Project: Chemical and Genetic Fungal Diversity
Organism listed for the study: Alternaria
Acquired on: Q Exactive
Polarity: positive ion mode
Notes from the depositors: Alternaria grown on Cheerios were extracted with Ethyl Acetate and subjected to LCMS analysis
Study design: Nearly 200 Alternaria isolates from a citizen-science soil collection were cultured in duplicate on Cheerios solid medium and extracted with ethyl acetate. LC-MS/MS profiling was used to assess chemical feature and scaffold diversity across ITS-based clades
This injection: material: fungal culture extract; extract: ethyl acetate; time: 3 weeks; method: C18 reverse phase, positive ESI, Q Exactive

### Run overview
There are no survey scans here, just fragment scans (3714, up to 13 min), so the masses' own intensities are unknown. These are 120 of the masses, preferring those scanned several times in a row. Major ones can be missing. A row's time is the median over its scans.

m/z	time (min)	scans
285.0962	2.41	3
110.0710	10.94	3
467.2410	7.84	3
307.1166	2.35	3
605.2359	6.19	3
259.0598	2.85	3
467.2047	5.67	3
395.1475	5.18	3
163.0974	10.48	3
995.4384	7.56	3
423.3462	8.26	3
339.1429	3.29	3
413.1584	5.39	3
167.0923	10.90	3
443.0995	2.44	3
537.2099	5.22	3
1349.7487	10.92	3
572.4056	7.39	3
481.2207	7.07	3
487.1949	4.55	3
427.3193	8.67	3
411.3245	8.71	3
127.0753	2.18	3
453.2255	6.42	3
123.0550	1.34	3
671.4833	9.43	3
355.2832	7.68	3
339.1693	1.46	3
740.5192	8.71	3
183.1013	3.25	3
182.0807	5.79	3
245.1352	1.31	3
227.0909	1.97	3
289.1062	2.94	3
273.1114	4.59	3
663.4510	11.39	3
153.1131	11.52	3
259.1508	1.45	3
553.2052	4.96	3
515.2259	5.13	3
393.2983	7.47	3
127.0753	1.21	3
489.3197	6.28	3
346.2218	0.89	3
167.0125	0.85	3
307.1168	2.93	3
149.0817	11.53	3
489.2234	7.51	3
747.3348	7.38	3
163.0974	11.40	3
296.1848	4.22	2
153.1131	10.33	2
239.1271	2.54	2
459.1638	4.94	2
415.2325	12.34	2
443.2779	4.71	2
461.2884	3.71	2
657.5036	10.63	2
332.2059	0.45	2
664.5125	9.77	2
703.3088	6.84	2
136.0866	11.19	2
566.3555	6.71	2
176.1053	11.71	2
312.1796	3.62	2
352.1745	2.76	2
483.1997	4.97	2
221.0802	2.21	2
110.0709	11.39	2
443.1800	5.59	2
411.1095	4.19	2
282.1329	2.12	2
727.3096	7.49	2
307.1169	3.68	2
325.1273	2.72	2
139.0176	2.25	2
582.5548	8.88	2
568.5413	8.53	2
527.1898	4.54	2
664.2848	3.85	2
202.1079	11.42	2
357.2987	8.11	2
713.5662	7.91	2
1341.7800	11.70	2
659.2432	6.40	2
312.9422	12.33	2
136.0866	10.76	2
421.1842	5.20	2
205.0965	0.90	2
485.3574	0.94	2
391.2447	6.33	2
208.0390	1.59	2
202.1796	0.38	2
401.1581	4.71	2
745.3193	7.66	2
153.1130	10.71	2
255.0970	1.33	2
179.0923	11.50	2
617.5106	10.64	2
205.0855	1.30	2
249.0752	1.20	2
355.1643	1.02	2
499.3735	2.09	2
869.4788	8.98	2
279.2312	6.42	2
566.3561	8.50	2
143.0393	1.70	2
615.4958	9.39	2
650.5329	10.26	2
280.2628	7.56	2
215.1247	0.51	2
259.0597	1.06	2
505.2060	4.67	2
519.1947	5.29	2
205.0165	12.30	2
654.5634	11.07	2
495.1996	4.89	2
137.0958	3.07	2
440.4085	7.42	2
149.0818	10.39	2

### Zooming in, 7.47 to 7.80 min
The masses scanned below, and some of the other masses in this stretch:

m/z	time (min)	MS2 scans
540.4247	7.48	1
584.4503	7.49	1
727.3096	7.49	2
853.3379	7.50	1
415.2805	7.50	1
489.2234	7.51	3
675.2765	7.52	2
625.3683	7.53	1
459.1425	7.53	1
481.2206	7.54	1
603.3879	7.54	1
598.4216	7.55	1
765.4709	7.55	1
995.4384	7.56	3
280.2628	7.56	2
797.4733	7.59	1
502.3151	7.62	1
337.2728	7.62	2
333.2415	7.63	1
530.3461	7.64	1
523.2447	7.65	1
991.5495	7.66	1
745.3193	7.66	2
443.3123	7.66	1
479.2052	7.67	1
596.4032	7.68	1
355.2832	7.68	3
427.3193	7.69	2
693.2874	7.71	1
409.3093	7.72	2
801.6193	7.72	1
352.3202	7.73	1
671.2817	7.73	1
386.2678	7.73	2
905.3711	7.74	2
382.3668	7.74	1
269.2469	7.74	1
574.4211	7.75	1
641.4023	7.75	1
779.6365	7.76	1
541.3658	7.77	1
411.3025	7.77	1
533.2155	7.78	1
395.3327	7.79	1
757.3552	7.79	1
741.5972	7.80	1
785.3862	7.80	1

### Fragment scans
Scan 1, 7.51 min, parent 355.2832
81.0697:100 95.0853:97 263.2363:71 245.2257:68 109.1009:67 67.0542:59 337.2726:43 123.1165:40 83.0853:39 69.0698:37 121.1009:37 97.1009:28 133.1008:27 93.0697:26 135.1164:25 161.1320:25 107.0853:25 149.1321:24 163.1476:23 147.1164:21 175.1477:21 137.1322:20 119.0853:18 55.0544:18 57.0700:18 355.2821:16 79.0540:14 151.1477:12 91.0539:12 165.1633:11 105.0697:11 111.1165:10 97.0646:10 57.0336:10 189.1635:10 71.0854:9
Ion C21H39O4+, likely [M+H]+ of C21H38O4; structure open.
Assigned peaks:
- 355.2821 = precursor
- 337.2726 = C21H37O3+ (H2O lost)
- 263.2363 = C18H31O+ (C3H8O3 lost)
- 245.2257 = C18H29+
- 189.1635 = C14H21+
- 175.1477 = C13H19+
- 165.1633 = C12H21+
- 163.1476 = C12H19+
- 161.1320 = C12H17+
- 151.1477 = C11H19+
- 149.1321 = C11H17+
- 147.1164 = C11H15+
- 137.1322 = C10H17+
- 135.1164 = C10H15+
- 133.1008 = C10H13+
- 123.1165 = C9H15+
- 121.1009 = C9H13+
- 119.0853 = C9H11+
- 111.1165 = C8H15+
- 109.1009 = C8H13+
- 107.0853 = C8H11+
- 105.0697 = C8H9+
- 97.1009 = C7H13+
- 97.0646 = C6H9O+
- 95.0853 = C7H11+
- 93.0697 = C7H9+
- 91.0539 = C7H7+
- 83.0853 = C6H11+
- 81.0697 = C6H9+
- 79.0540 = C6H7+
- 71.0854 = C5H11+
- 69.0698 = C5H9+
- 67.0542 = C5H7+
- 57.0700 = C4H9+
- 57.0336 = C3H5O+
- 55.0544 = C4H7+

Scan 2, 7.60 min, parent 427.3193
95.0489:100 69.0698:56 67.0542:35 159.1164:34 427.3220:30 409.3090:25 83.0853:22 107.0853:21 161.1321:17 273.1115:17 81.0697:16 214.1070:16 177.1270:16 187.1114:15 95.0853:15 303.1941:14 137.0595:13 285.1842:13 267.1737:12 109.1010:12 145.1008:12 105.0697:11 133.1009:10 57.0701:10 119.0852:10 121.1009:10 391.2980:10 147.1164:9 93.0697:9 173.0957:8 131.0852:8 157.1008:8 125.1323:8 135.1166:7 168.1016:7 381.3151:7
Composition C28H43O3+; not identified further.
Assigned peaks:
- 427.3220 = precursor
- 409.3090 = C28H41O2+ (H2O lost)
- 391.2980 = C28H39O+ (2 H2O lost)
- 381.3151 = C27H41O+ (CH2O2 lost)
- 303.1941 = C19H27O3+
- 285.1842 = C19H25O2+
- 267.1737 = C19H23O+
- 187.1114 = C13H15O+
- 177.1270 = C12H17O+
- 173.0957 = C12H13O+
- 161.1321 = C12H17+
- 159.1164 = C12H15+
- 157.1008 = C12H13+
- 147.1164 = C11H15+
- 145.1008 = C11H13+
- 137.0595 = C8H9O2+
- 135.1166 = C10H15+
- 133.1009 = C10H13+
- 131.0852 = C10H11+
- 125.1323 = C9H17+
- 121.1009 = C9H13+
- 119.0852 = C9H11+
- 109.1010 = C8H13+
- 107.0853 = C8H11+
- 105.0697 = C8H9+
- 95.0853 = C7H11+
- 95.0489 = C6H7O+
- 93.0697 = C7H9+
- 83.0853 = C6H11+
- 81.0697 = C6H9+
- 69.0698 = C5H9+
- 67.0542 = C5H7+
- 57.0701 = C4H9+

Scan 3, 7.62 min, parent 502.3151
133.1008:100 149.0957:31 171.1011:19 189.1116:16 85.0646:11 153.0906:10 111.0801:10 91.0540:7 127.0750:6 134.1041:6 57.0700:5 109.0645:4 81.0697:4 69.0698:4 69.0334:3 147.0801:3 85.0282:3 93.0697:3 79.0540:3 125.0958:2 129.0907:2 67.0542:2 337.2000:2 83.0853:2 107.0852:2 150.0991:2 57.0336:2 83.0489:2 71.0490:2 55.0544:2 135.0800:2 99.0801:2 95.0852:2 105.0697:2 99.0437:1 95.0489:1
Level 3: C29H40O6 | [M+NH4]+ | c1cc(C2OC(CCC)C3OC(c4ccc(CCC)cc4)OC(C(O)CO)C3O2)ccc1CCC or isomer. Belongs to Benzene and substituted derivatives.
Assigned peaks:
- 189.1116 = C9H17O4+
- 171.1011 = C9H15O3+
- 153.0906 = C9H13O2+
- 149.0957 = C10H13O+
- 147.0801 = C10H11O+
- 133.1008 = C10H13+
- 109.0645 = C7H9O+
- 105.0697 = C8H9+
- 91.0540 = C7H7+
- 85.0646 = C5H9O+
- 79.0540 = C6H7+

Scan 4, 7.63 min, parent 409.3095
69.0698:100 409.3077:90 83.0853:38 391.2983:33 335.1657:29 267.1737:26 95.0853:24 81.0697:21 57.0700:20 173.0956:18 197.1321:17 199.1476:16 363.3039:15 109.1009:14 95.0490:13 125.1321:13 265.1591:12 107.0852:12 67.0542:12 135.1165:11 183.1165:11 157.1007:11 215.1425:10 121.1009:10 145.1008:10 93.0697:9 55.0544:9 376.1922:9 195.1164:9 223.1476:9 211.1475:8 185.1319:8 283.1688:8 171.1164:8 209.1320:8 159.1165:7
Composition C28H41O2+; not identified further. Class: Steroids and steroid derivatives.
Assigned peaks:
- 409.3077 = precursor
- 391.2983 = C28H39O+ (H2O lost)
- 363.3039 = C27H39+ (CH2O2 lost)
- 283.1688 = C19H23O2+
- 267.1737 = C19H23O+
- 265.1591 = C19H21O+
- 223.1476 = C17H19+
- 215.1425 = C15H19O+
- 211.1475 = C16H19+
- 209.1320 = C16H17+
- 199.1476 = C15H19+
- 197.1321 = C15H17+
- 195.1164 = C15H15+
- 185.1319 = C14H17+
- 183.1165 = C14H15+
- 173.0956 = C12H13O+
- 171.1164 = C13H15+
- 159.1165 = C12H15+
- 157.1007 = C12H13+
- 145.1008 = C11H13+
- 135.1165 = C10H15+
- 125.1321 = C9H17+
- 121.1009 = C9H13+
- 109.1009 = C8H13+
- 107.0852 = C8H11+
- 95.0853 = C7H11+
- 95.0490 = C6H7O+
- 93.0697 = C7H9+
- 83.0853 = C6H11+
- 81.0697 = C6H9+
- 69.0698 = C5H9+
- 67.0542 = C5H7+
- 57.0700 = C4H9+
- 55.0544 = C4H7+

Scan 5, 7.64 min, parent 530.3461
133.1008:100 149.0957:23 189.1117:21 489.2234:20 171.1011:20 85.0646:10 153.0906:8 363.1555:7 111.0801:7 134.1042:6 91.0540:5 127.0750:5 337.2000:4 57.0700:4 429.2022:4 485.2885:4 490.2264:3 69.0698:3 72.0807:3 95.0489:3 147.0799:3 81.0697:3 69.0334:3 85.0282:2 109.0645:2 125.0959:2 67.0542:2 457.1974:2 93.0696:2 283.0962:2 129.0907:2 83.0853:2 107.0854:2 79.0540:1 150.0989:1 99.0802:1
Ion C31H48NO6+, likely [M+NH4]+ of C31H44O6; structure open. Class: Benzene and substituted derivatives.
Assigned peaks:
- 337.2000 = C19H29O5+
- 189.1117 = C9H17O4+
- 171.1011 = C9H15O3+
- 153.0906 = C9H13O2+
- 149.0957 = C10H13O+
- 133.1008 = C10H13+
- 127.0750 = C7H11O2+
- 111.0801 = C7H11O+
- 91.0540 = C7H7+
- 85.0646 = C5H9O+
- 57.0700 = C4H9+

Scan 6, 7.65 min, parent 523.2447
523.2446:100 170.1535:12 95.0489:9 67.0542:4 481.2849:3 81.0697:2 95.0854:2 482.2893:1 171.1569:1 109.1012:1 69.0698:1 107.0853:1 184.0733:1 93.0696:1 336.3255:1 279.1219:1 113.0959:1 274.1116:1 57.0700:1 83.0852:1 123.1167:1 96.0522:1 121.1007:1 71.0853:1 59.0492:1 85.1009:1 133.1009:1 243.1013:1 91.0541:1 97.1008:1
Appears at about the same time as scan 3, and together they fit one molecule, C29H40O6, as [M+NH4]+ there and [M+K]+ here. The ion is then C29H40KO6+.

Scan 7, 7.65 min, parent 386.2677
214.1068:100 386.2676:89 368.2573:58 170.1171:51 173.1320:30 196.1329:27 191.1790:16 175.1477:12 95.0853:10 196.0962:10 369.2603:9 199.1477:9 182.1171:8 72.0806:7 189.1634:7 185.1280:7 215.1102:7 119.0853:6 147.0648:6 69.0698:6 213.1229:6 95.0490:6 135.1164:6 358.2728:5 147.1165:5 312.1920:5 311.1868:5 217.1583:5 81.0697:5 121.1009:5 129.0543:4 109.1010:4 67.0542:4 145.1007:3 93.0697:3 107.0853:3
Ion C24H36NO3+, likely [M+H]+ of C24H35NO3; structure open.
Assigned peaks:
- 386.2676 = precursor
- 368.2573 = C24H34NO2+ (H2O lost)
- 358.2728 = C23H36NO2+ (CO lost)
- 217.1583 = C15H21O+
- 199.1477 = C15H19+
- 196.1329 = C11H18NO2+
- 196.0962 = C10H14NO3+
- 191.1790 = C14H23+
- 189.1634 = C14H21+
- 182.1171 = C10H16NO2+
- 175.1477 = C13H19+
- 173.1320 = C13H17+
- 170.1171 = C9H16NO2+
- 147.1165 = C11H15+
- 135.1164 = C10H15+
- 129.0543 = C6H9O3+
- 121.1009 = C9H13+
- 119.0853 = C9H11+
- 95.0853 = C7H11+
- 95.0490 = C6H7O+
- 81.0697 = C6H9+
- 72.0806 = C4H10N+
- 69.0698 = C5H9+

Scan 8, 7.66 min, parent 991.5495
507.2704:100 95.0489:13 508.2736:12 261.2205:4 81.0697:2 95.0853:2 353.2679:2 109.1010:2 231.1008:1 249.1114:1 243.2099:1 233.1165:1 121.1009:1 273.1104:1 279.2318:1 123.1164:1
Elutes with scan 3, and the two masses fit one molecule, C29H40O6, as [M+NH4]+ there and [2M+Na]+ here. Likely CCCc1ccc(C2OC(C(O)CO)C3OC(c4ccc(CCC)cc4)OC(CCC)C3O2)cc1 (C29H40O6, [2M+Na]+). Another ion of the same compound would help confirm this.
Assigned peaks:
- 507.2704 = C29H40NaO6+
- 261.2205 = C18H29O+
- 95.0489 = C6H7O+

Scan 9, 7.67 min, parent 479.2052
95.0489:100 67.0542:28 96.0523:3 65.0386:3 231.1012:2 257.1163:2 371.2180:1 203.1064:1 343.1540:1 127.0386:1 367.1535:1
[M+H-H2O]+, C28H32O8, CC=CC=CC(=O)C1C(C2(C)OC(=O)C(C)=C2O)C2C(=C(O)C=CC=CC)C(=O)C1(C)C(=O)C2(C)O, bisorbibutenolide [level 2]. Compound class: Organoheterocyclic compounds > Dihydrofurans.
Assigned peaks:
- 343.1540 = C20H23O5+
- 257.1163 = C16H17O3+
- 231.1012 = C14H15O3+
- 203.1064 = C13H15O2+
- 127.0386 = C6H7O3+
- 95.0489 = C6H7O+
- 67.0542 = C5H7+
- 65.0386 = C5H5+

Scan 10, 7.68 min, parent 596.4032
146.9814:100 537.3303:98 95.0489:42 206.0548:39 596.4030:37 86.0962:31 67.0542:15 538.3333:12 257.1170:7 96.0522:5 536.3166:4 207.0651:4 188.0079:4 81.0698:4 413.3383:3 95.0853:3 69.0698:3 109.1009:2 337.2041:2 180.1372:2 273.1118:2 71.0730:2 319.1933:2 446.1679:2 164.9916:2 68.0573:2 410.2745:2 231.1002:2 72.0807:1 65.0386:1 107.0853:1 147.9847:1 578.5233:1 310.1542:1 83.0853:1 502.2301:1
Best ion formula, uncertain: C31H60NNaO6P+. Another ion of the same compound would help confirm this.
Assigned peaks:
- 596.4030 = precursor
- 537.3303 = C28H51NaO6P+ (C3H9N lost)
- 257.1170 = C16H17O3+
- 206.0548 = C5H14NNaO4P+
- 146.9814 = C2H5NaO4P+
- 95.0489 = C6H7O+
- 86.0962 = C5H12N+
- 67.0542 = C5H7+

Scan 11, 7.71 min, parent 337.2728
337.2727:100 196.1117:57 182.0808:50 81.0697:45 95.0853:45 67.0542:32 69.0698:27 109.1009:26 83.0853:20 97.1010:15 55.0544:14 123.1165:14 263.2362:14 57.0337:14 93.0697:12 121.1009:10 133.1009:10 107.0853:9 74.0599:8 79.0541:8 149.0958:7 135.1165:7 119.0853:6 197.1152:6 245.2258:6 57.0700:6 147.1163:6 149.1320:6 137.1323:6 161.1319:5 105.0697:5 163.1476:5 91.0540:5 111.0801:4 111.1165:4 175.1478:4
Composition C21H37O3+; not identified further.
Assigned peaks:
- 337.2727 = precursor
- 263.2362 = C18H31O+ (C3H6O2 lost)
- 245.2258 = C18H29+ (C3H8O3 lost)
- 175.1478 = C13H19+
- 163.1476 = C12H19+
- 161.1319 = C12H17+
- 149.1320 = C11H17+
- 149.0958 = C10H13O+
- 147.1163 = C11H15+
- 137.1323 = C10H17+
- 135.1165 = C10H15+
- 133.1009 = C10H13+
- 123.1165 = C9H15+
- 121.1009 = C9H13+
- 119.0853 = C9H11+
- 111.1165 = C8H15+
- 111.0801 = C7H11O+
- 109.1009 = C8H13+
- 107.0853 = C8H11+
- 105.0697 = C8H9+
- 97.1010 = C7H13+
- 95.0853 = C7H11+
- 93.0697 = C7H9+
- 91.0540 = C7H7+
- 83.0853 = C6H11+
- 81.0697 = C6H9+
- 79.0541 = C6H7+
- 69.0698 = C5H9+
- 67.0542 = C5H7+
- 57.0700 = C4H9+
- 57.0337 = C3H5O+
- 55.0544 = C4H7+

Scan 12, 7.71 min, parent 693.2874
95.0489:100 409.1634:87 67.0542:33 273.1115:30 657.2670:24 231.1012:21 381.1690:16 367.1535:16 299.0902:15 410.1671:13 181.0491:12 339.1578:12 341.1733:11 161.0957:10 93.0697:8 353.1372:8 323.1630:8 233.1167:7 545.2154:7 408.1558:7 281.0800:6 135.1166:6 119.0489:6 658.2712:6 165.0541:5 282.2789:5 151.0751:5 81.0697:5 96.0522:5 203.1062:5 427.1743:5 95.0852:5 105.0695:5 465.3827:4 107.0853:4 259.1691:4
Neutral losses: 2 H2O to 657.2670. Fragments with one fitting formula: 151.0751 C9H11O2+, 135.1166 C10H15+, 95.0489 C6H7O+, 93.0697 C7H9+, 81.0697 C6H9+, 67.0542 C5H7+. Tentative formulas, best first: C38H45O12+ 0.50.

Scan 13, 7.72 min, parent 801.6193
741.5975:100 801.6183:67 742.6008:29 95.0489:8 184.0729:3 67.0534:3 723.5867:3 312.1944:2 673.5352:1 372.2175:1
Neutral losses: C2H4O2 to 741.5975. Fragments with one fitting formula: 95.0489 C6H7O+.

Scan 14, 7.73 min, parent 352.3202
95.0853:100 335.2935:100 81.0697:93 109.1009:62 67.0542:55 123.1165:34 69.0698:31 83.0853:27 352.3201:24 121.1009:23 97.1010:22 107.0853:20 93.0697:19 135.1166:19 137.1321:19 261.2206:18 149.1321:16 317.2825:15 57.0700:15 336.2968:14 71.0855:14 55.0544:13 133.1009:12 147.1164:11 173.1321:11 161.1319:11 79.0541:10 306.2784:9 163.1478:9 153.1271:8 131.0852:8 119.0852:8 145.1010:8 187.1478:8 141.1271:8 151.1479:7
Tentatively the lipid FA 22:3 (C22H38O2, [M+NH4]+).
Assigned peaks:
- 352.3201 = precursor
- 335.2935 = C22H39O2+ (NH3 lost)
- 317.2825 = C22H37O+ (H2O + NH3 lost)
- 306.2784 = C20H36NO+ (C2H6O lost)
- 187.1478 = C14H19+
- 173.1321 = C13H17+
- 163.1478 = C12H19+
- 161.1319 = C12H17+
- 153.1271 = C10H17O+
- 151.1479 = C11H19+
- 149.1321 = C11H17+
- 147.1164 = C11H15+
- 145.1010 = C11H13+
- 141.1271 = C9H17O+
- 137.1321 = C10H17+
- 135.1166 = C10H15+
- 133.1009 = C10H13+
- 131.0852 = C10H11+
- 123.1165 = C9H15+
- 121.1009 = C9H13+
- 119.0852 = C9H11+
- 109.1009 = C8H13+
- 107.0853 = C8H11+
- 97.1010 = C7H13+
- 95.0853 = C7H11+
- 93.0697 = C7H9+
- 83.0853 = C6H11+
- 81.0697 = C6H9+
- 79.0541 = C6H7+
- 71.0855 = C5H11+
- 69.0698 = C5H9+
- 67.0542 = C5H7+
- 57.0700 = C4H9+
- 55.0544 = C4H7+

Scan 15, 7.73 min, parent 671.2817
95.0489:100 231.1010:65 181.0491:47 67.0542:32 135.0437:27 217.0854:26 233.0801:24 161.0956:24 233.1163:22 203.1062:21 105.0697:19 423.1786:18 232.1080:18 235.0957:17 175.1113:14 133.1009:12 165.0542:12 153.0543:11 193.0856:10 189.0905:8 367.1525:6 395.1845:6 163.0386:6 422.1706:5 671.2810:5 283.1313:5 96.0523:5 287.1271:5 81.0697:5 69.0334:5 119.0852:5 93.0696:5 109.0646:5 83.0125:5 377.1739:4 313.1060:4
Fragments with one fitting formula: 153.0543 C8H9O3+, 133.1009 C10H13+, 105.0697 C8H9+, 95.0489 C6H7O+, 67.0542 C5H7+. Tentative formulas, best first: C39H43O10+ 0.21.

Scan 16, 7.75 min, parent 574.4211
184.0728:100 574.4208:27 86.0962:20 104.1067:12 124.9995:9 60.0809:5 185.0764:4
Probably LPC 23:1 or its isomer PC O-23:1, C31H62NO7P, as [M+H-H2O]+.
Assigned peaks:
- 574.4208 = precursor
- 184.0728 = C5H15NO4P+
- 124.9995 = C2H6O4P+
- 104.1067 = C5H14NO+
- 86.0962 = C5H12N+
- 60.0809 = C3H10N+

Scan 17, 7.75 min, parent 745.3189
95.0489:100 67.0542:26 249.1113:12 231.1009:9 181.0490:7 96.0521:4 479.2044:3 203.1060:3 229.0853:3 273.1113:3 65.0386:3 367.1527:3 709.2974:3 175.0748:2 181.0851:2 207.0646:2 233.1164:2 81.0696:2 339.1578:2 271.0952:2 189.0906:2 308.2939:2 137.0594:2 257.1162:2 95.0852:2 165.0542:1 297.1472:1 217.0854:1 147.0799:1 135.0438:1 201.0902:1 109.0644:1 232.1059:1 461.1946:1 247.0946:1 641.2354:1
Ion C42H49O12+, likely [M+H]+ of C42H48O12; structure open.
Candidates for C42H48O12 [M+H]+, with the chance of each:
- 12% CC=CC=CC(O)=C1C(=O)C2(C)C(=O)C(C)(O)C1C(C(=O)C1=C(O)C3(C)C4C(=C(O)C=CC=CC)C(O)=C(C)C(=O)C4(C)OC3(O)C(C)C1=O)C2C=CC (in silico)
- 3% CC=CC=CC(O)=C1C(=O)C2(C)C(=O)C(C)(O)C1C(C(=O)C1=C(O)C3(C)C(OC4(C)C(O)=C(C)C(=O)C(=C(O)C=CC=CC)C43)C(C)(O)C1=O)C2C=CC (in silico)
- 85% not listed
Assigned peaks:
- 249.1113 = C14H17O4+
- 231.1009 = C14H15O3+
- 181.0490 = C9H9O4+
- 95.0489 = C6H7O+
- 67.0542 = C5H7+

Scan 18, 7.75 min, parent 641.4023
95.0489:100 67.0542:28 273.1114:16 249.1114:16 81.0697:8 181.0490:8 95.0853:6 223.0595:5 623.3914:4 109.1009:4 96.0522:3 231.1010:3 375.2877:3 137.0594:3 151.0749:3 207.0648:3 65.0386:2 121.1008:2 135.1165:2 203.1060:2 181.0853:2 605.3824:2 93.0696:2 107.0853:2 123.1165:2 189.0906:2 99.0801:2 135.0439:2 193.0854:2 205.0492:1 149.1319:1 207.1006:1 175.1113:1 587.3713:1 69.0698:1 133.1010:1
Best ion formula, uncertain: C38H57O8+.
Assigned peaks:
- 623.3914 = C38H55O7+ (H2O lost)
- 273.1114 = C16H17O4+
- 249.1114 = C14H17O4+
- 223.0595 = C11H11O5+
- 181.0490 = C9H9O4+
- 95.0853 = C7H11+
- 95.0489 = C6H7O+
- 81.0697 = C6H9+
- 67.0542 = C5H7+

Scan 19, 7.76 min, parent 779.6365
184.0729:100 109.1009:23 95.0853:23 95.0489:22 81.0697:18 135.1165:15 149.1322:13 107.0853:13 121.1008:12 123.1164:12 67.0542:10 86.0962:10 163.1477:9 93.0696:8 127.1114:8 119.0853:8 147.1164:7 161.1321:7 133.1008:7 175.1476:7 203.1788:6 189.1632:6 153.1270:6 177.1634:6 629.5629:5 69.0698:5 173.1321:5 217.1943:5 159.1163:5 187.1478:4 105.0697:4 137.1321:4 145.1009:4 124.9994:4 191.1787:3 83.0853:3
Fragments with one fitting formula: 163.1477 C12H19+, 161.1321 C12H17+, 153.1270 C10H17O+, 149.1322 C11H17+, 147.1164 C11H15+, 135.1165 C10H15+, 133.1008 C10H13+, 127.1114 C8H15O+, 123.1164 C9H15+, 121.1008 C9H13+, 119.0853 C9H11+, 109.1009 C8H13+, 107.0853 C8H11+, 95.0853 C7H11+, 95.0489 C6H7O+, 93.0696 C7H9+, 86.0962 C5H12N+, 81.0697 C6H9+, 67.0542 C5H7+.

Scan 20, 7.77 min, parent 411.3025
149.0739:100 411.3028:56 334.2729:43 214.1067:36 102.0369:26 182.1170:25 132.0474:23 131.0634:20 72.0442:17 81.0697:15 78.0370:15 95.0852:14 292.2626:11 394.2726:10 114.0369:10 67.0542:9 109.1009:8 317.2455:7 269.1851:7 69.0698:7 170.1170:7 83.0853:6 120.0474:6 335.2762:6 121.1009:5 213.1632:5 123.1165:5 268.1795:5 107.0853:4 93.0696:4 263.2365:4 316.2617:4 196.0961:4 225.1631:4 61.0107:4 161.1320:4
Ion C23H43N2O2S+, likely [M+H]+ of C23H42N2O2S; structure open.
Candidates for C23H42N2O2S [M+H]+, with the chance of each:
- 22% CCCCCC=CCC=CCCCCCCCC(=O)NCCC(=O)NCCS (in silico)
- 78% not listed
Assigned peaks:
- 411.3028 = precursor
- 334.2729 = C21H36NO2+ (C2H7NS lost)
- 317.2455 = C21H33O2+
- 316.2617 = C21H34NO+
- 292.2626 = C19H34NO+
- 263.2365 = C18H31O+
- 225.1631 = C17H21+
- 213.1632 = C16H21+
- 182.1170 = C10H16NO2+
- 170.1170 = C9H16NO2+
- 149.0739 = C5H13N2OS+
- 132.0474 = C5H10NOS+
- 131.0634 = C5H11N2S+
- 123.1165 = C9H15+
- 121.1009 = C9H13+
- 120.0474 = C4H10NOS+
- 114.0369 = C5H8NS+
- 109.1009 = C8H13+
- 107.0853 = C8H11+
- 102.0369 = C4H8NS+
- 95.0852 = C7H11+
- 93.0696 = C7H9+
- 83.0853 = C6H11+
- 81.0697 = C6H9+
- 78.0370 = C2H8NS+
- 72.0442 = C3H6NO+
- 69.0698 = C5H9+
- 67.0542 = C5H7+

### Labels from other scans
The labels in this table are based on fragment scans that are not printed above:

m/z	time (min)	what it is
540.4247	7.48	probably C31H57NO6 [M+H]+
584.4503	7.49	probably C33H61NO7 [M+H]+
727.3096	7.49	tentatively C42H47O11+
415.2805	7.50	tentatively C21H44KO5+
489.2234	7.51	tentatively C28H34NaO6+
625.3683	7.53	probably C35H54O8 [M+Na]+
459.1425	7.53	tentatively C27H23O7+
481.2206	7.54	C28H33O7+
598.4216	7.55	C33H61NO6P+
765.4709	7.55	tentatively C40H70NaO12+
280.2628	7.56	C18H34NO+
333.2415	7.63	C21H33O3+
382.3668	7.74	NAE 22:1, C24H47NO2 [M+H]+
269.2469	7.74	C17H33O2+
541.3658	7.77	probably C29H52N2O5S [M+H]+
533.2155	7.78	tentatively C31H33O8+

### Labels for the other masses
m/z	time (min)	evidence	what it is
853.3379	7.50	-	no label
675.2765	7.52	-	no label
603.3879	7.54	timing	probably [M+H]+ of the molecule that gives 625.3683 (C35H54O8)
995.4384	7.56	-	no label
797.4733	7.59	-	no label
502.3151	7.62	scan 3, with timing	probably [M+NH4]+ of the molecule that gives 991.5495 (C29H40O6)
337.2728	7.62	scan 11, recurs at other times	C21H37O3+ (perhaps background, or a peak's tail)
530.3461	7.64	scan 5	probably C31H44O6 [M+NH4]+
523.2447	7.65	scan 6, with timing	probably [M+K]+ of the molecule that gives 991.5495 (C29H40O6)
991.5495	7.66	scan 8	likely CCCc1ccc(C2OC(C(O)CO)C3OC(c4ccc(CCC)cc4)OC(CCC)C3O2)cc1, C29H40O6 [2M+Na]+
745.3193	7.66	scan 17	probably C42H48O12 [M+H]+
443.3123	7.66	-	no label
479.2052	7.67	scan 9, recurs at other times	putatively bisorbibutenolide, C28H32O8 [M+H-H2O]+ (perhaps background, or a peak's tail)
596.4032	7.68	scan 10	tentatively C31H60NNaO6P+
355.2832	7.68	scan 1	probably C21H38O4 [M+H]+
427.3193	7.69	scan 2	C28H43O3+
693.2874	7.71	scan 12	no label
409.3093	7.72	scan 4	C28H41O2+
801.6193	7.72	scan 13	no label
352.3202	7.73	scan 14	tentatively FA 22:3, C22H38O2 [M+NH4]+
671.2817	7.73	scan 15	no label
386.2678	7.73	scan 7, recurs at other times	probably C24H35NO3 [M+H]+ (perhaps background, or a peak's tail)
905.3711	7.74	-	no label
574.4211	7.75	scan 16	likely LPC 23:1 or its isomer PC O-23:1, C31H62NO7P [M+H-H2O]+
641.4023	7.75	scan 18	tentatively C38H57O8+
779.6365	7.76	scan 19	no label
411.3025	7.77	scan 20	probably C23H42N2O2S [M+H]+
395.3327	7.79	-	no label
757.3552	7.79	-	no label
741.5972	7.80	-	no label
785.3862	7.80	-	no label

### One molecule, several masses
- At 7.53 min, 2 masses probably come from one molecule, C35H54O8: 625.3683 [M+Na]+ and 603.3879 [M+H]+.
- At 7.66 min, 3 masses probably come from one molecule, likely CCCc1ccc(C2OC(C(O)CO)C3OC(c4ccc(CCC)cc4)OC(CCC)C3O2)cc1 (C29H40O6): 991.5495 [2M+Na]+, 502.3151 [M+NH4]+ and 523.2447 [M+K]+.